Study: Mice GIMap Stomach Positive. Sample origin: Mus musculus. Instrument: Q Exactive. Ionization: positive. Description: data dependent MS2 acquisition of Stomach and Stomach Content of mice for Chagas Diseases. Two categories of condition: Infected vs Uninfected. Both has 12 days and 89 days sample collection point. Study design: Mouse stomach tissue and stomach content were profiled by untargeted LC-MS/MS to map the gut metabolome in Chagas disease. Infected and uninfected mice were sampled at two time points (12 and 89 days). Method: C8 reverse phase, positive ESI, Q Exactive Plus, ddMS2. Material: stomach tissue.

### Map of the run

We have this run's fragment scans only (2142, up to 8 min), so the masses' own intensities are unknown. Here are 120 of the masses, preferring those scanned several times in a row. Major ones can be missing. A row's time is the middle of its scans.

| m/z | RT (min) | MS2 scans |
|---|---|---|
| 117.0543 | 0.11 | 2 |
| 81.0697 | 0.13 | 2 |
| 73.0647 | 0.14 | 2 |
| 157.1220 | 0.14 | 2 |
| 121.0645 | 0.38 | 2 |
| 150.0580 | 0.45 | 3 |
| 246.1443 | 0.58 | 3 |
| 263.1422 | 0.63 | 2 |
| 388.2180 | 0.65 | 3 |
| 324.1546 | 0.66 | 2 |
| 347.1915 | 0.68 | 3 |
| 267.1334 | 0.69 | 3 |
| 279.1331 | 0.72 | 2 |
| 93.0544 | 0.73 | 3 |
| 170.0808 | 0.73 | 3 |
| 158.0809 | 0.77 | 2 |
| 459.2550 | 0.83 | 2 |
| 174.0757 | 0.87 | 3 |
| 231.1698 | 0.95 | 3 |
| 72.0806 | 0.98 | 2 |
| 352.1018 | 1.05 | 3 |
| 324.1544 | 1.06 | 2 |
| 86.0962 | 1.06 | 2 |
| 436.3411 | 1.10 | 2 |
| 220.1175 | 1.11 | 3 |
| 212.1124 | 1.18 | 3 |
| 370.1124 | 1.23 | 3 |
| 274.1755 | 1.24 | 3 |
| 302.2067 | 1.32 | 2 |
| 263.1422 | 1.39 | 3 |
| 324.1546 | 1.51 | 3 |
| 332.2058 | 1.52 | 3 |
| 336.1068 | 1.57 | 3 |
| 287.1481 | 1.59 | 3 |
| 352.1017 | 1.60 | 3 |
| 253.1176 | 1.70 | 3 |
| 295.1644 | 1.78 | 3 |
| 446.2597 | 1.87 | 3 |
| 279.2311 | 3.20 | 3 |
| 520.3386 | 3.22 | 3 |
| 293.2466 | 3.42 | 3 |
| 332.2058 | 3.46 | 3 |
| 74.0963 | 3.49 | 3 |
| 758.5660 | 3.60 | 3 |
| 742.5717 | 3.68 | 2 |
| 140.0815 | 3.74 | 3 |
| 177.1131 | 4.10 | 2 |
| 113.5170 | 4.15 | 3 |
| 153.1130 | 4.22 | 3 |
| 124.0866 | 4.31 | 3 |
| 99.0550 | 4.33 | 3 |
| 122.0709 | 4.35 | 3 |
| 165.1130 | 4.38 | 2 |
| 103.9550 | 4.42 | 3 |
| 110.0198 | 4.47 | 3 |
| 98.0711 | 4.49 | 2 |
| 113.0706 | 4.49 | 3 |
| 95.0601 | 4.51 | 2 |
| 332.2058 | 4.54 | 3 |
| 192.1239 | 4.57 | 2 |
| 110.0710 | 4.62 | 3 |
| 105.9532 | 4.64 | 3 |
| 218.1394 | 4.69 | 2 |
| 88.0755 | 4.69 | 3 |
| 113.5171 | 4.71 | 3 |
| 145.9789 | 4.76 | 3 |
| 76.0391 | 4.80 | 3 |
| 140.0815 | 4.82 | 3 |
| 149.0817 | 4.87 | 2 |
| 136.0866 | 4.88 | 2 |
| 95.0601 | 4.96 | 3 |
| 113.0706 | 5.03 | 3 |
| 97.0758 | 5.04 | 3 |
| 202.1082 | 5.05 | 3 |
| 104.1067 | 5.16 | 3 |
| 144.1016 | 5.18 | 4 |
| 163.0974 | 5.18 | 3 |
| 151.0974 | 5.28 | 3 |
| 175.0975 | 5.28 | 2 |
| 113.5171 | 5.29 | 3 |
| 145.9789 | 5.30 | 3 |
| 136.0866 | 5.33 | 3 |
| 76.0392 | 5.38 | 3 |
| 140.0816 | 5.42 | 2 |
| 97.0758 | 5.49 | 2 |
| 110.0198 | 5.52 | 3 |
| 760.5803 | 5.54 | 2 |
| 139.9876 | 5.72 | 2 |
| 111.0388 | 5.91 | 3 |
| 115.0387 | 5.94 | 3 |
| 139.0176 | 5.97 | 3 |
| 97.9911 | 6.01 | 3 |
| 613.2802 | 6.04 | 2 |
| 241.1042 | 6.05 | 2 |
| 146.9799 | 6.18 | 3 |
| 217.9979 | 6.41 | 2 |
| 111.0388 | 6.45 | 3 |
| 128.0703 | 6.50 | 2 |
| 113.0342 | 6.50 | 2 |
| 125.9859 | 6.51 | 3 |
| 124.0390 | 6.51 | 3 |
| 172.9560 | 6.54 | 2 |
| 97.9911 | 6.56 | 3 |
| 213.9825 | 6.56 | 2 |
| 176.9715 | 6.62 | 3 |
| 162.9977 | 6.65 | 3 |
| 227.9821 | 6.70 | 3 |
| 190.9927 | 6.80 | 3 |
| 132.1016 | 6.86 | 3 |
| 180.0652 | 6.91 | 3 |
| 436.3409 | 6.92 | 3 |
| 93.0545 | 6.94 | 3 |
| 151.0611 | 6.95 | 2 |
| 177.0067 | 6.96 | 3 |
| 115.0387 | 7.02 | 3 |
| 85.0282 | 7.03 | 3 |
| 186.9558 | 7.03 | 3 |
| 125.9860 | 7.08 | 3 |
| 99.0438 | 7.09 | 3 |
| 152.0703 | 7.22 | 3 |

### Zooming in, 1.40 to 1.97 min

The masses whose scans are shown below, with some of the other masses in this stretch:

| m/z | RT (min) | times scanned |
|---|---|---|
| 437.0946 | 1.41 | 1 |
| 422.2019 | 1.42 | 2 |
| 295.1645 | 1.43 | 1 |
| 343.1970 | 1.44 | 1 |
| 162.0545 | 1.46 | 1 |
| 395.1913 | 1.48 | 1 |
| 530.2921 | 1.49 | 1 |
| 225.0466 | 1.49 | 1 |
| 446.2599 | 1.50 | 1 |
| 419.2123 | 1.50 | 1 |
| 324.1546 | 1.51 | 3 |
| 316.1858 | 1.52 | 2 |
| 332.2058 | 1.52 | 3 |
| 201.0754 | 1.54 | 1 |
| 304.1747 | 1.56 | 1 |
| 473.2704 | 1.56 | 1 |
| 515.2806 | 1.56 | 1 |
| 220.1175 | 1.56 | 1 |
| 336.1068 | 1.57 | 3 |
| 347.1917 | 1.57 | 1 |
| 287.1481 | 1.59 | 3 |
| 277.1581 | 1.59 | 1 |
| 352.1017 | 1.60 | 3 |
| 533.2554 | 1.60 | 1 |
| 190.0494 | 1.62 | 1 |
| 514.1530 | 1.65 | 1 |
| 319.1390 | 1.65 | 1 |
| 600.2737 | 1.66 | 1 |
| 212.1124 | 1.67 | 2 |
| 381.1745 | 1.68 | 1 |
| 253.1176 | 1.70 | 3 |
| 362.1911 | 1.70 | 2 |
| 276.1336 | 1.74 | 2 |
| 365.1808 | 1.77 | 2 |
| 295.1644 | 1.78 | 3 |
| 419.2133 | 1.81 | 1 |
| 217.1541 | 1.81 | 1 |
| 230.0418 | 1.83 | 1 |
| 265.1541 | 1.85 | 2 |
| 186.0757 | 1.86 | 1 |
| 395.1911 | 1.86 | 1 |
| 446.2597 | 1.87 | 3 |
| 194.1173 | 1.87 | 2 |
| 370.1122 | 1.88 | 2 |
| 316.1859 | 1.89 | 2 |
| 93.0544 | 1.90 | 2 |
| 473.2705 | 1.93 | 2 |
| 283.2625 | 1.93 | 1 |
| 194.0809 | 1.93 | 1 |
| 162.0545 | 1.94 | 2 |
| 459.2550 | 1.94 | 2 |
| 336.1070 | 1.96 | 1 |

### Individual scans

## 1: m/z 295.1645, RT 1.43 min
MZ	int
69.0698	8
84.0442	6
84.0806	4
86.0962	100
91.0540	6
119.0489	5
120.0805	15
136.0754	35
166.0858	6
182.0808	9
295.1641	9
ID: [M+H]+ of C15H22N2O4. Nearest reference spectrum Ile-Tyr, CCC(C)C(N)C(=O)NC(Cc1ccc(O)cc1)C(=O)O; the fit is partial, so an isomer is as likely. (Carboxylic acids and derivatives).
Fragment ions:
84.0806 C5H10N+
86.0962 C5H12N+
91.0540 C7H7+
119.0489 C8H7O+
120.0805 C8H10N+
136.0754 C8H10NO+
182.0808 C9H12NO3+
295.1641 C15H23N2O4+ (precursor)

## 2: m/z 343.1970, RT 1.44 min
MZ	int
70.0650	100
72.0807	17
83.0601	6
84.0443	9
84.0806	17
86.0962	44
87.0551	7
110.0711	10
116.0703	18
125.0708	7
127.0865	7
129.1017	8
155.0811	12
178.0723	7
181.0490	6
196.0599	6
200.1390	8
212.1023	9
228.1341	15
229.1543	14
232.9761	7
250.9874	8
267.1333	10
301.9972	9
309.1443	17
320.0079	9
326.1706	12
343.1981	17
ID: Ion formula C15H27N4O5+; adduct and structure open. Class: Carboxylic acids and derivatives.
Fragment ions:
70.0650 C4H8N+
72.0807 C4H10N+
83.0601 C4H7N2+
84.0443 C4H6NO+
84.0806 C5H10N+
86.0962 C5H12N+
87.0551 C3H7N2O+
110.0711 C5H8N3+
116.0703 C5H10NO2+
125.0708 C6H9N2O+
127.0865 C6H11N2O+
129.1017 C6H13N2O+
155.0811 C7H11N2O2+
181.0490 C9H9O4+
196.0599 C9H10NO4+
200.1390 C9H18N3O2+
212.1023 C9H14N3O3+
228.1341 C10H18N3O3+
229.1543 C11H21N2O3+
267.1333 C13H19N2O4+ loss of C2H8N2O
326.1706 C15H24N3O5+ loss of NH3
343.1981 C15H27N4O5+ (precursor)

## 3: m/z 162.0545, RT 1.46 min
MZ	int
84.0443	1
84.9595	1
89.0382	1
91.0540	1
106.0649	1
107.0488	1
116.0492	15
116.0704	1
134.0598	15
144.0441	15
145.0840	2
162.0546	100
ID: Ion formula C9H8NO2+; adduct and structure open. Class: Quinolines and derivatives. Possibly formed in the source.
Fragment ions:
89.0382 C7H5+ loss of C2H3NO2
91.0540 C7H7+ loss of C2HNO2
106.0649 C7H8N+ loss of C2O2
107.0488 C7H7O+ loss of C2HNO
116.0492 C8H6N+ loss of CH2O2
134.0598 C8H8NO+ loss of CO
144.0441 C9H6NO+ loss of H2O
162.0546 C9H8NO2+ (precursor)

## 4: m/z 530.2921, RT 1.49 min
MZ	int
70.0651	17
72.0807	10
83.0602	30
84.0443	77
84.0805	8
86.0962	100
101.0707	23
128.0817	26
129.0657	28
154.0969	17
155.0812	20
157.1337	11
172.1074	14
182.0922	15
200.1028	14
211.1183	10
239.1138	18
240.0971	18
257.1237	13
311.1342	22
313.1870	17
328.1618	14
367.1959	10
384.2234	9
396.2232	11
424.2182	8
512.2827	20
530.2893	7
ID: Ion C22H40N7O8+, likely [M+H]+ of C22H39N7O8; structure open. Class: Polypeptides.
Fragment ions:
70.0651 C4H8N+
72.0807 C4H10N+
83.0602 C4H7N2+
84.0443 C4H6NO+
84.0805 C5H10N+
86.0962 C5H12N+
101.0707 C4H9N2O+
128.0817 C5H10N3O+
129.0657 C5H9N2O2+
154.0969 C7H12N3O+
155.0812 C7H11N2O2+
157.1337 C8H17N2O+
172.1074 C7H14N3O2+
182.0922 C8H12N3O2+
200.1028 C8H14N3O3+
211.1183 C9H15N4O2+
239.1138 C10H15N4O3+
240.0971 C10H14N3O4+
257.1237 C10H17N4O4+
311.1342 C13H19N4O5+
313.1870 C14H25N4O4+
367.1959 C17H27N4O5+
384.2234 C17H30N5O5+
396.2232 C18H30N5O5+
424.2182 C19H30N5O6+
512.2827 C22H38N7O7+ loss of H2O
530.2893 C22H40N7O8+ (precursor)

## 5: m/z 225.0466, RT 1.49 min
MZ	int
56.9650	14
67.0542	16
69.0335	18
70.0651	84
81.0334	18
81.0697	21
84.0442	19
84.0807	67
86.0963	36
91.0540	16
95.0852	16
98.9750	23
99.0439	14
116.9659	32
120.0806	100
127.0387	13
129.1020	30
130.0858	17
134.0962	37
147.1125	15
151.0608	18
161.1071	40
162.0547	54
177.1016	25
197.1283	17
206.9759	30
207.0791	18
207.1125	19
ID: Low-mass fragments fit 127.0387 C6H7O3+, 99.0439 C5H7O2+, 84.0442 C4H6NO+, 70.0651 C4H8N+, 69.0335 C4H5O+.

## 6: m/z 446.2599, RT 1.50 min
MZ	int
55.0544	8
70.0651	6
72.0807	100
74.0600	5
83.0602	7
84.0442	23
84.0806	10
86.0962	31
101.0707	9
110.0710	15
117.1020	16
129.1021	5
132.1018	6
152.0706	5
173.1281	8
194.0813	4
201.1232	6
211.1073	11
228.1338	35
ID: Ion C19H36N5O7+, likely [M+H]+ of C19H35N5O7; structure open.
Fragment ions:
55.0544 C4H7+
70.0651 C4H8N+
72.0807 C4H10N+
74.0600 C3H8NO+
83.0602 C4H7N2+
84.0442 C4H6NO+
84.0806 C5H10N+
86.0962 C5H12N+
101.0707 C4H9N2O+
110.0710 C5H8N3+
117.1020 C5H13N2O+
129.1021 C6H13N2O+
132.1018 C6H14NO2+
152.0706 C8H10NO2+
173.1281 C8H17N2O2+
194.0813 C10H12NO3+
201.1232 C9H17N2O3+
211.1073 C10H15N2O3+
228.1338 C10H18N3O3+
Ranked candidates for C19H35N5O7 [M+H]+:
CC(C)CC(NC(=O)C(CO)NC(=O)C(CCC(N)=O)NC(=O)C(N)C(C)C)C(=O)O (in silico) 10%
CCC(C)C(NC(=O)C(CO)NC(=O)C(CCC(N)=O)NC(=O)C(N)C(C)C)C(=O)O (in silico) 5%
not listed 85%

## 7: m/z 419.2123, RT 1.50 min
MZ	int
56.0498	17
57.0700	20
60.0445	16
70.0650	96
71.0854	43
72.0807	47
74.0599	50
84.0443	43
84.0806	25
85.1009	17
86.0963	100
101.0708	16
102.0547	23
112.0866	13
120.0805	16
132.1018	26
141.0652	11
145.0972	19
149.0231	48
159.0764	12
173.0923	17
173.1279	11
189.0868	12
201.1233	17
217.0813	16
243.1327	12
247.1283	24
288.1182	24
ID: Ion C17H31N4O8+, likely [M+H]+ of C17H30N4O8; structure open.
Fragment ions:
56.0498 C3H6N+
57.0700 C4H9+
60.0445 C2H6NO+
70.0650 C4H8N+
71.0854 C5H11+
72.0807 C4H10N+
74.0599 C3H8NO+
84.0443 C4H6NO+
84.0806 C5H10N+
85.1009 C6H13+
86.0963 C5H12N+
101.0708 C4H9N2O+
102.0547 C4H8NO2+
112.0866 C5H10N3+
120.0805 C8H10N+
132.1018 C6H14NO2+
141.0652 C6H9N2O2+
145.0972 C6H13N2O2+
149.0231 C8H5O3+
159.0764 C6H11N2O3+
173.0923 C7H13N2O3+
173.1279 C8H17N2O2+
189.0868 C7H13N2O4+
201.1233 C9H17N2O3+
217.0813 C8H13N2O5+
243.1327 C11H19N2O4+
247.1283 C10H19N2O5+
288.1182 C11H18N3O6+

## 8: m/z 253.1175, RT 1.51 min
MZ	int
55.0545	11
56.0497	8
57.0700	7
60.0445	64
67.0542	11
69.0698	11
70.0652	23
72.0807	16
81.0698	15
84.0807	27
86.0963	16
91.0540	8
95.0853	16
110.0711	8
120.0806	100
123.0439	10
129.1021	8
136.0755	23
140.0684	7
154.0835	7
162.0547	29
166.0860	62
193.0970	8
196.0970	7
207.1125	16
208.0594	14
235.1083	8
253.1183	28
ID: Formula C12H16N2O4, ion [M+H]+. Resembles Ser-phe (NC(CO)C(=O)NC(Cc1ccccc1)C(=O)O) but not peak for peak; possibly an isomer. Compound class: Carboxylic acids and derivatives.
Fragment ions:
56.0497 C3H6N+
57.0700 C4H9+
60.0445 C2H6NO+
69.0698 C5H9+
70.0652 C4H8N+
72.0807 C4H10N+
81.0698 C6H9+
84.0807 C5H10N+
86.0963 C5H12N+
95.0853 C7H11+
120.0806 C8H10N+
129.1021 C6H13N2O+
136.0755 C8H10NO+
166.0860 C9H12NO2+ loss of C3H5NO2
207.1125 C11H15N2O2+ loss of CH2O2
253.1183 C12H17N2O4+ (precursor)

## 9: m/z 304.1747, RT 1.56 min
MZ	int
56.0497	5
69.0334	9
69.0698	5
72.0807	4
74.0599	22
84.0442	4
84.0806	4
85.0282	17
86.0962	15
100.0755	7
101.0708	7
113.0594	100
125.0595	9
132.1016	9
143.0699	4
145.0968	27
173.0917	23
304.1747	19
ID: Ion formula C14H26NO6+; adduct and structure open.
Fragment ions:
69.0334 C4H5O+
69.0698 C5H9+
85.0282 C4H5O2+
113.0594 C6H9O2+
125.0595 C7H9O2+
143.0699 C7H11O3+
304.1747 C14H26NO6+ (precursor)

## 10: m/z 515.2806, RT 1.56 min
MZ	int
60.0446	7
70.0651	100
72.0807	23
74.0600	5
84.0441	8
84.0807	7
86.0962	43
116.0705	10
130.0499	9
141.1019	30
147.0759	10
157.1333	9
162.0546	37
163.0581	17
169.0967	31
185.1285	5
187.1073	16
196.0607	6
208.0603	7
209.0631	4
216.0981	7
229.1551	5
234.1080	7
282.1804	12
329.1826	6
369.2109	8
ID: Ion C22H39N6O8+, likely [M+H]+ of C22H38N6O8; structure open. Class: Polypeptides.
Fragment ions:
60.0446 C2H6NO+
70.0651 C4H8N+
72.0807 C4H10N+
74.0600 C3H8NO+
84.0441 C4H6NO+
84.0807 C5H10N+
86.0962 C5H12N+
116.0705 C5H10NO2+
130.0499 C5H8NO3+
141.1019 C7H13N2O+
147.0759 C5H11N2O3+
157.1333 C8H17N2O+
162.0546 C9H8NO2+
169.0967 C8H13N2O2+
185.1285 C9H17N2O2+
187.1073 C8H15N2O3+
216.0981 C8H14N3O4+
229.1551 C11H21N2O3+
234.1080 C8H16N3O5+
282.1804 C14H24N3O3+
Ranked candidates for C22H38N6O8 [M+H]+:
CC(C)CC(NC(=O)C(C)NC(=O)C1CCCN1)C(=O)NC(CO)C(=O)NC(CCC(N)=O)C(=O)O (in silico) 15%
not listed 85%

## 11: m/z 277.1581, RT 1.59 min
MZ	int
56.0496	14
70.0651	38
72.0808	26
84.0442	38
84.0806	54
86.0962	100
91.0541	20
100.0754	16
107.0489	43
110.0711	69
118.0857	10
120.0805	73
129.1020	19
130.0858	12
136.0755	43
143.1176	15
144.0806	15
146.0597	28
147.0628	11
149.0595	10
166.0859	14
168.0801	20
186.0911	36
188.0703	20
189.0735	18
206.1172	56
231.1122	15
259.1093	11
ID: Low-mass fragments fit 143.1176 C7H15N2O+, 130.0858 C6H12NO2+, 129.1020 C6H13N2O+, 118.0857 C5H12NO2+, 107.0489 C7H7O+, 100.0754 C5H10NO+, 91.0541 C7H7+, 86.0962 C5H12N+, 84.0806 C5H10N+, 84.0442 C4H6NO+, 72.0808 C4H10N+, 70.0651 C4H8N+, 56.0496 C3H6N+.

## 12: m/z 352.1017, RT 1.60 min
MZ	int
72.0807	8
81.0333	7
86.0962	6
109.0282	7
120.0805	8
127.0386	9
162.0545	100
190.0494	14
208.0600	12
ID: Ion formula C16H18NO8+; adduct and structure open.
Fragment ions:
72.0807 C4H10N+
81.0333 C5H5O+
86.0962 C5H12N+
109.0282 C6H5O2+
120.0805 C8H10N+
127.0386 C6H7O3+
162.0545 C9H8NO2+
190.0494 C10H8NO3+
208.0600 C10H10NO4+

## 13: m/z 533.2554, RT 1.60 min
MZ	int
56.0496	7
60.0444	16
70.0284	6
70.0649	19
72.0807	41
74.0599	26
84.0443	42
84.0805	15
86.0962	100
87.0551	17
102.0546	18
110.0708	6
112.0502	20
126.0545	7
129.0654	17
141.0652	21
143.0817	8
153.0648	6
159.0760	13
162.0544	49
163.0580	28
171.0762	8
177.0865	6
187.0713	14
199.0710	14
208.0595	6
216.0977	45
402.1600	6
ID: Best ion formula, uncertain: C21H37N6O10+.
Fragment ions:
56.0496 C3H6N+
60.0444 C2H6NO+
70.0284 C3H4NO+
70.0649 C4H8N+
72.0807 C4H10N+
74.0599 C3H8NO+
84.0443 C4H6NO+
84.0805 C5H10N+
86.0962 C5H12N+
87.0551 C3H7N2O+
102.0546 C4H8NO2+
110.0708 C5H8N3+
112.0502 C4H6N3O+
126.0545 C6H8NO2+
129.0654 C5H9N2O2+
141.0652 C6H9N2O2+
143.0817 C6H11N2O2+
153.0648 C7H9N2O2+
159.0760 C6H11N2O3+
162.0544 C9H8NO2+
171.0762 C7H11N2O3+
177.0865 C6H13N2O4+
199.0710 C8H11N2O4+
208.0595 C10H10NO4+
216.0977 C8H14N3O4+
402.1600 C15H24N5O8+

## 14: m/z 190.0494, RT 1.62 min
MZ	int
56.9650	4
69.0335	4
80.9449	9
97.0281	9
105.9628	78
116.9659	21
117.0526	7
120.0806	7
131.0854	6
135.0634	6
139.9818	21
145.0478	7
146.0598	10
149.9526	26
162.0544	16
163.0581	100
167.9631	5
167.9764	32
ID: Ion C10H8NO3+, likely [M+H]+ of C10H7NO3; structure open. Much of the strong signal is not assigned to this ion.

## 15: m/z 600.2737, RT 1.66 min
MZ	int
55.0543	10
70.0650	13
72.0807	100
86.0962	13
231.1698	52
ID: Low-mass fragments fit 86.0962 C5H12N+, 72.0807 C4H10N+, 70.0650 C4H8N+, 55.0543 C4H7+.

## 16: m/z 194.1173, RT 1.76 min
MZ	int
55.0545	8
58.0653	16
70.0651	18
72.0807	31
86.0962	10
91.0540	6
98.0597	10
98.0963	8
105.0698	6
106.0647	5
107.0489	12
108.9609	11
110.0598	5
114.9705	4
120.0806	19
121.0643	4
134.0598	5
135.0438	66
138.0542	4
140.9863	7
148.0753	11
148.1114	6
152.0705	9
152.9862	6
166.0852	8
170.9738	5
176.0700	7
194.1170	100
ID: Ion formula C11H16NO2+; adduct and structure open.
Fragment ions:
55.0545 C4H7+
58.0653 C3H8N+
70.0651 C4H8N+
72.0807 C4H10N+
86.0962 C5H12N+
91.0540 C7H7+
98.0597 C5H8NO+ loss of C6H8O
98.0963 C6H12N+ loss of C5H4O2
105.0698 C8H9+ loss of C3H7NO2
106.0647 C7H8N+ loss of C4H8O2
107.0489 C7H7O+ loss of C4H9NO
110.0598 C6H8NO+ loss of C5H8O
120.0806 C8H10N+ loss of C3H6O2
121.0643 C8H9O+ loss of C3H7NO
134.0598 C8H8NO+ loss of C3H8O
135.0438 C8H7O2+ loss of C3H9N
138.0542 C7H8NO2+ loss of C4H8
148.0753 C9H10NO+ loss of C2H6O
148.1114 C10H14N+ loss of CH2O2
152.0705 C8H10NO2+ loss of C3H6
166.0852 C9H12NO2+ loss of C2H4
194.1170 C11H16NO2+ (precursor)
Ranked candidates:
isoproterenol, CC(C)NCC(O)c1ccc(O)c(O)c1 as [M+H-H2O]+ 12%
2-phenyl-2-(propan-2-ylamino)acetic acid, CC(C)NC(C(=O)O)c1ccccc1 as [M+H]+ 3%
not listed 85%

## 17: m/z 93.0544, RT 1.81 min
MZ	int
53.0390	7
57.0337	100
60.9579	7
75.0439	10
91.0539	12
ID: Ion C3H9O3+, likely [M+H]+ of C3H8O3; structure open. Class: Organooxygen compounds.
Fragment ions:
57.0337 C3H5O+ loss of 2 H2O
75.0439 C3H7O2+ loss of H2O
Ranked candidates for C3H8O3 [M+H]+:
Glycerol, OCC(O)CO 62%
not listed 38%

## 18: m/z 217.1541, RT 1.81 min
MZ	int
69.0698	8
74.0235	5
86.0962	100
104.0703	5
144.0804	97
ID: Ion C10H21N2O3+, likely [M+H]+ of C10H20N2O3; structure open. Class: Carboxylic acids and derivatives.
Fragment ions:
69.0698 C5H9+
74.0235 C2H4NO2+
86.0962 C5H12N+
104.0703 C4H10NO2+

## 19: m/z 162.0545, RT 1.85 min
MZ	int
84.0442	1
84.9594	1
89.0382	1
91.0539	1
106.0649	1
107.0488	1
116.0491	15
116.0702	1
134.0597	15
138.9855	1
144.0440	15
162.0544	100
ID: Ion formula C9H8NO2+; adduct and structure open. Class: Quinolines and derivatives. Possibly formed in the source.
Fragment ions:
89.0382 C7H5+ loss of C2H3NO2
91.0539 C7H7+ loss of C2HNO2
106.0649 C7H8N+ loss of C2O2
107.0488 C7H7O+ loss of C2HNO
116.0491 C8H6N+ loss of CH2O2
134.0597 C8H8NO+ loss of CO
144.0440 C9H6NO+ loss of H2O
162.0544 C9H8NO2+ (precursor)

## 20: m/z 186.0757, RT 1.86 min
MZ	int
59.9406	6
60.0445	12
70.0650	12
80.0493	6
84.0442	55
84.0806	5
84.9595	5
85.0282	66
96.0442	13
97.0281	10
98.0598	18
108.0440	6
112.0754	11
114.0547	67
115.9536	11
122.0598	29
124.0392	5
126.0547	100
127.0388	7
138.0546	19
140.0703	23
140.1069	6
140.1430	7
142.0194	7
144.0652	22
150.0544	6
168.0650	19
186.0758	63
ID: Ion formula C8H12NO4+; adduct and structure open.
Fragment ions:
60.0445 C2H6NO+
70.0650 C4H8N+
80.0493 C5H6N+
84.0442 C4H6NO+
84.0806 C5H10N+
85.0282 C4H5O2+
96.0442 C5H6NO+ loss of C3H6O3
97.0281 C5H5O2+ loss of C3H7NO2
98.0598 C5H8NO+ loss of C3H4O3
108.0440 C6H6NO+ loss of C2H6O3
112.0754 C6H10NO+ loss of C2H2O3
114.0547 C5H8NO2+ loss of C3H4O2
122.0598 C7H8NO+ loss of CH2O2 + H2O
124.0392 C6H6NO2+ loss of C2H6O2
126.0547 C6H8NO2+ loss of C2H4O2
127.0388 C6H7O3+ loss of C2H5NO
138.0546 C7H8NO2+ loss of CH4O2
140.0703 C7H10NO2+ loss of CH2O2
144.0652 C6H10NO3+ loss of C2H2O
150.0544 C8H8NO2+ loss of 2 H2O
168.0650 C8H10NO3+ loss of H2O
186.0758 C8H12NO4+ (precursor)

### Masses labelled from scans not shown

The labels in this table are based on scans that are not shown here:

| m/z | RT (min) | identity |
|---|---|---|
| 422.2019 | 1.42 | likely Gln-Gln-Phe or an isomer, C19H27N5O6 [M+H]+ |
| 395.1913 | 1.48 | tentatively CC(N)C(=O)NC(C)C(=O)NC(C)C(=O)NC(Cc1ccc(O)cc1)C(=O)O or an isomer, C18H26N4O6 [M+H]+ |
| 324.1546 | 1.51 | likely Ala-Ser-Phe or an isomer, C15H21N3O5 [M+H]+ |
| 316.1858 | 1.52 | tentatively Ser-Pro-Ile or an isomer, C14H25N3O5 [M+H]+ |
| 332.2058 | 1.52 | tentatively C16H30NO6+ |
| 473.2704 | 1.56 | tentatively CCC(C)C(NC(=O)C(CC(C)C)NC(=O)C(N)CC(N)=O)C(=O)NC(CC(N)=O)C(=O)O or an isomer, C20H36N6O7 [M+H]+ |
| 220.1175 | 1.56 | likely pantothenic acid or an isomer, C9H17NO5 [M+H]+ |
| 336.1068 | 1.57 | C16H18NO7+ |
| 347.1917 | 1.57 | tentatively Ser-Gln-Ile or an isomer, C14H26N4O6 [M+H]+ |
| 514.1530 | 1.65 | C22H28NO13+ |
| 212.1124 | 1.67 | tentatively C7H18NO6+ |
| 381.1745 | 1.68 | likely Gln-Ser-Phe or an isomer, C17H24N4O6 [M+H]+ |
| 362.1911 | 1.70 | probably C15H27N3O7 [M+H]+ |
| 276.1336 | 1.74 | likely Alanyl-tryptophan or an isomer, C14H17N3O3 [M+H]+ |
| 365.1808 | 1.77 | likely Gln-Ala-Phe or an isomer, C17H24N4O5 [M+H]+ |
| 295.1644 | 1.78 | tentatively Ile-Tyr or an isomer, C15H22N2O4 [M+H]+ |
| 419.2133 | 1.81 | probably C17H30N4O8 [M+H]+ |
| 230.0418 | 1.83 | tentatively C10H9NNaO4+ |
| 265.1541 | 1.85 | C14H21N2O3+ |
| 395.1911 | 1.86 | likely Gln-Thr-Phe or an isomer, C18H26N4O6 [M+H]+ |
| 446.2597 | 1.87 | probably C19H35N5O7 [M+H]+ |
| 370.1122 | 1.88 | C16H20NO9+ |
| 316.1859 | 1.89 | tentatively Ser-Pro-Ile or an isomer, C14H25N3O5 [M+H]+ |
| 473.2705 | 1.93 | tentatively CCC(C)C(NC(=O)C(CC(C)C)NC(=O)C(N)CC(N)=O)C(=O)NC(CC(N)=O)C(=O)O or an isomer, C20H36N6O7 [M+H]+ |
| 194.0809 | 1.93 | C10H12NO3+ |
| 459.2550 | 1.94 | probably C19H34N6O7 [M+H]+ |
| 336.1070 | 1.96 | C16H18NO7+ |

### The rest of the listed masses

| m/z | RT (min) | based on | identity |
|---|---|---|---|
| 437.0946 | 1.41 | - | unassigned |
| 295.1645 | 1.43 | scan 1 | tentatively Ile-Tyr or an isomer, C15H22N2O4 [M+H]+ |
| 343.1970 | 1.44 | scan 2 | C15H27N4O5+ |
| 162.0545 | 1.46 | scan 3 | C9H8NO2+ |
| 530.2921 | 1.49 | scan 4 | probably C22H39N7O8 [M+H]+ |
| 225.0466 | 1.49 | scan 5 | unassigned |
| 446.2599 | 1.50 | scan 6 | probably C19H35N5O7 [M+H]+ |
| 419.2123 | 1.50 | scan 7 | probably C17H30N4O8 [M+H]+ |
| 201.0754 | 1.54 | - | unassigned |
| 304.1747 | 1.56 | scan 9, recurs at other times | C14H26NO6+ (perhaps background, or a peak's tail) |
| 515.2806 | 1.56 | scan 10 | probably C22H38N6O8 [M+H]+ |
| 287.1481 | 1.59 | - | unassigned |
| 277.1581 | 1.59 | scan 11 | unassigned |
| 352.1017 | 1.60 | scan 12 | C16H18NO8+ |
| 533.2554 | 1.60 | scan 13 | tentatively C21H37N6O10+ |
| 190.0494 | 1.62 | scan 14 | probably C10H7NO3 [M+H]+ (the spectrum may be mixed) |
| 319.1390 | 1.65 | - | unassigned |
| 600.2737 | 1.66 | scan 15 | unassigned |
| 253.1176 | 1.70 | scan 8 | tentatively Ser-phe or an isomer, C12H16N2O4 [M+H]+ |
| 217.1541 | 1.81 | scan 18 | probably C10H20N2O3 [M+H]+ |
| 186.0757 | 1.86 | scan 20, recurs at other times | C8H12NO4+ (perhaps background, or a peak's tail) |
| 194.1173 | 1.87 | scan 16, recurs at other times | C11H16NO2+ (perhaps background, or a peak's tail) |
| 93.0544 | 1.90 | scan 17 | probably C3H8O3 [M+H]+ |
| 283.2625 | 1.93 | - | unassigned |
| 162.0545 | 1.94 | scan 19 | C9H8NO2+ |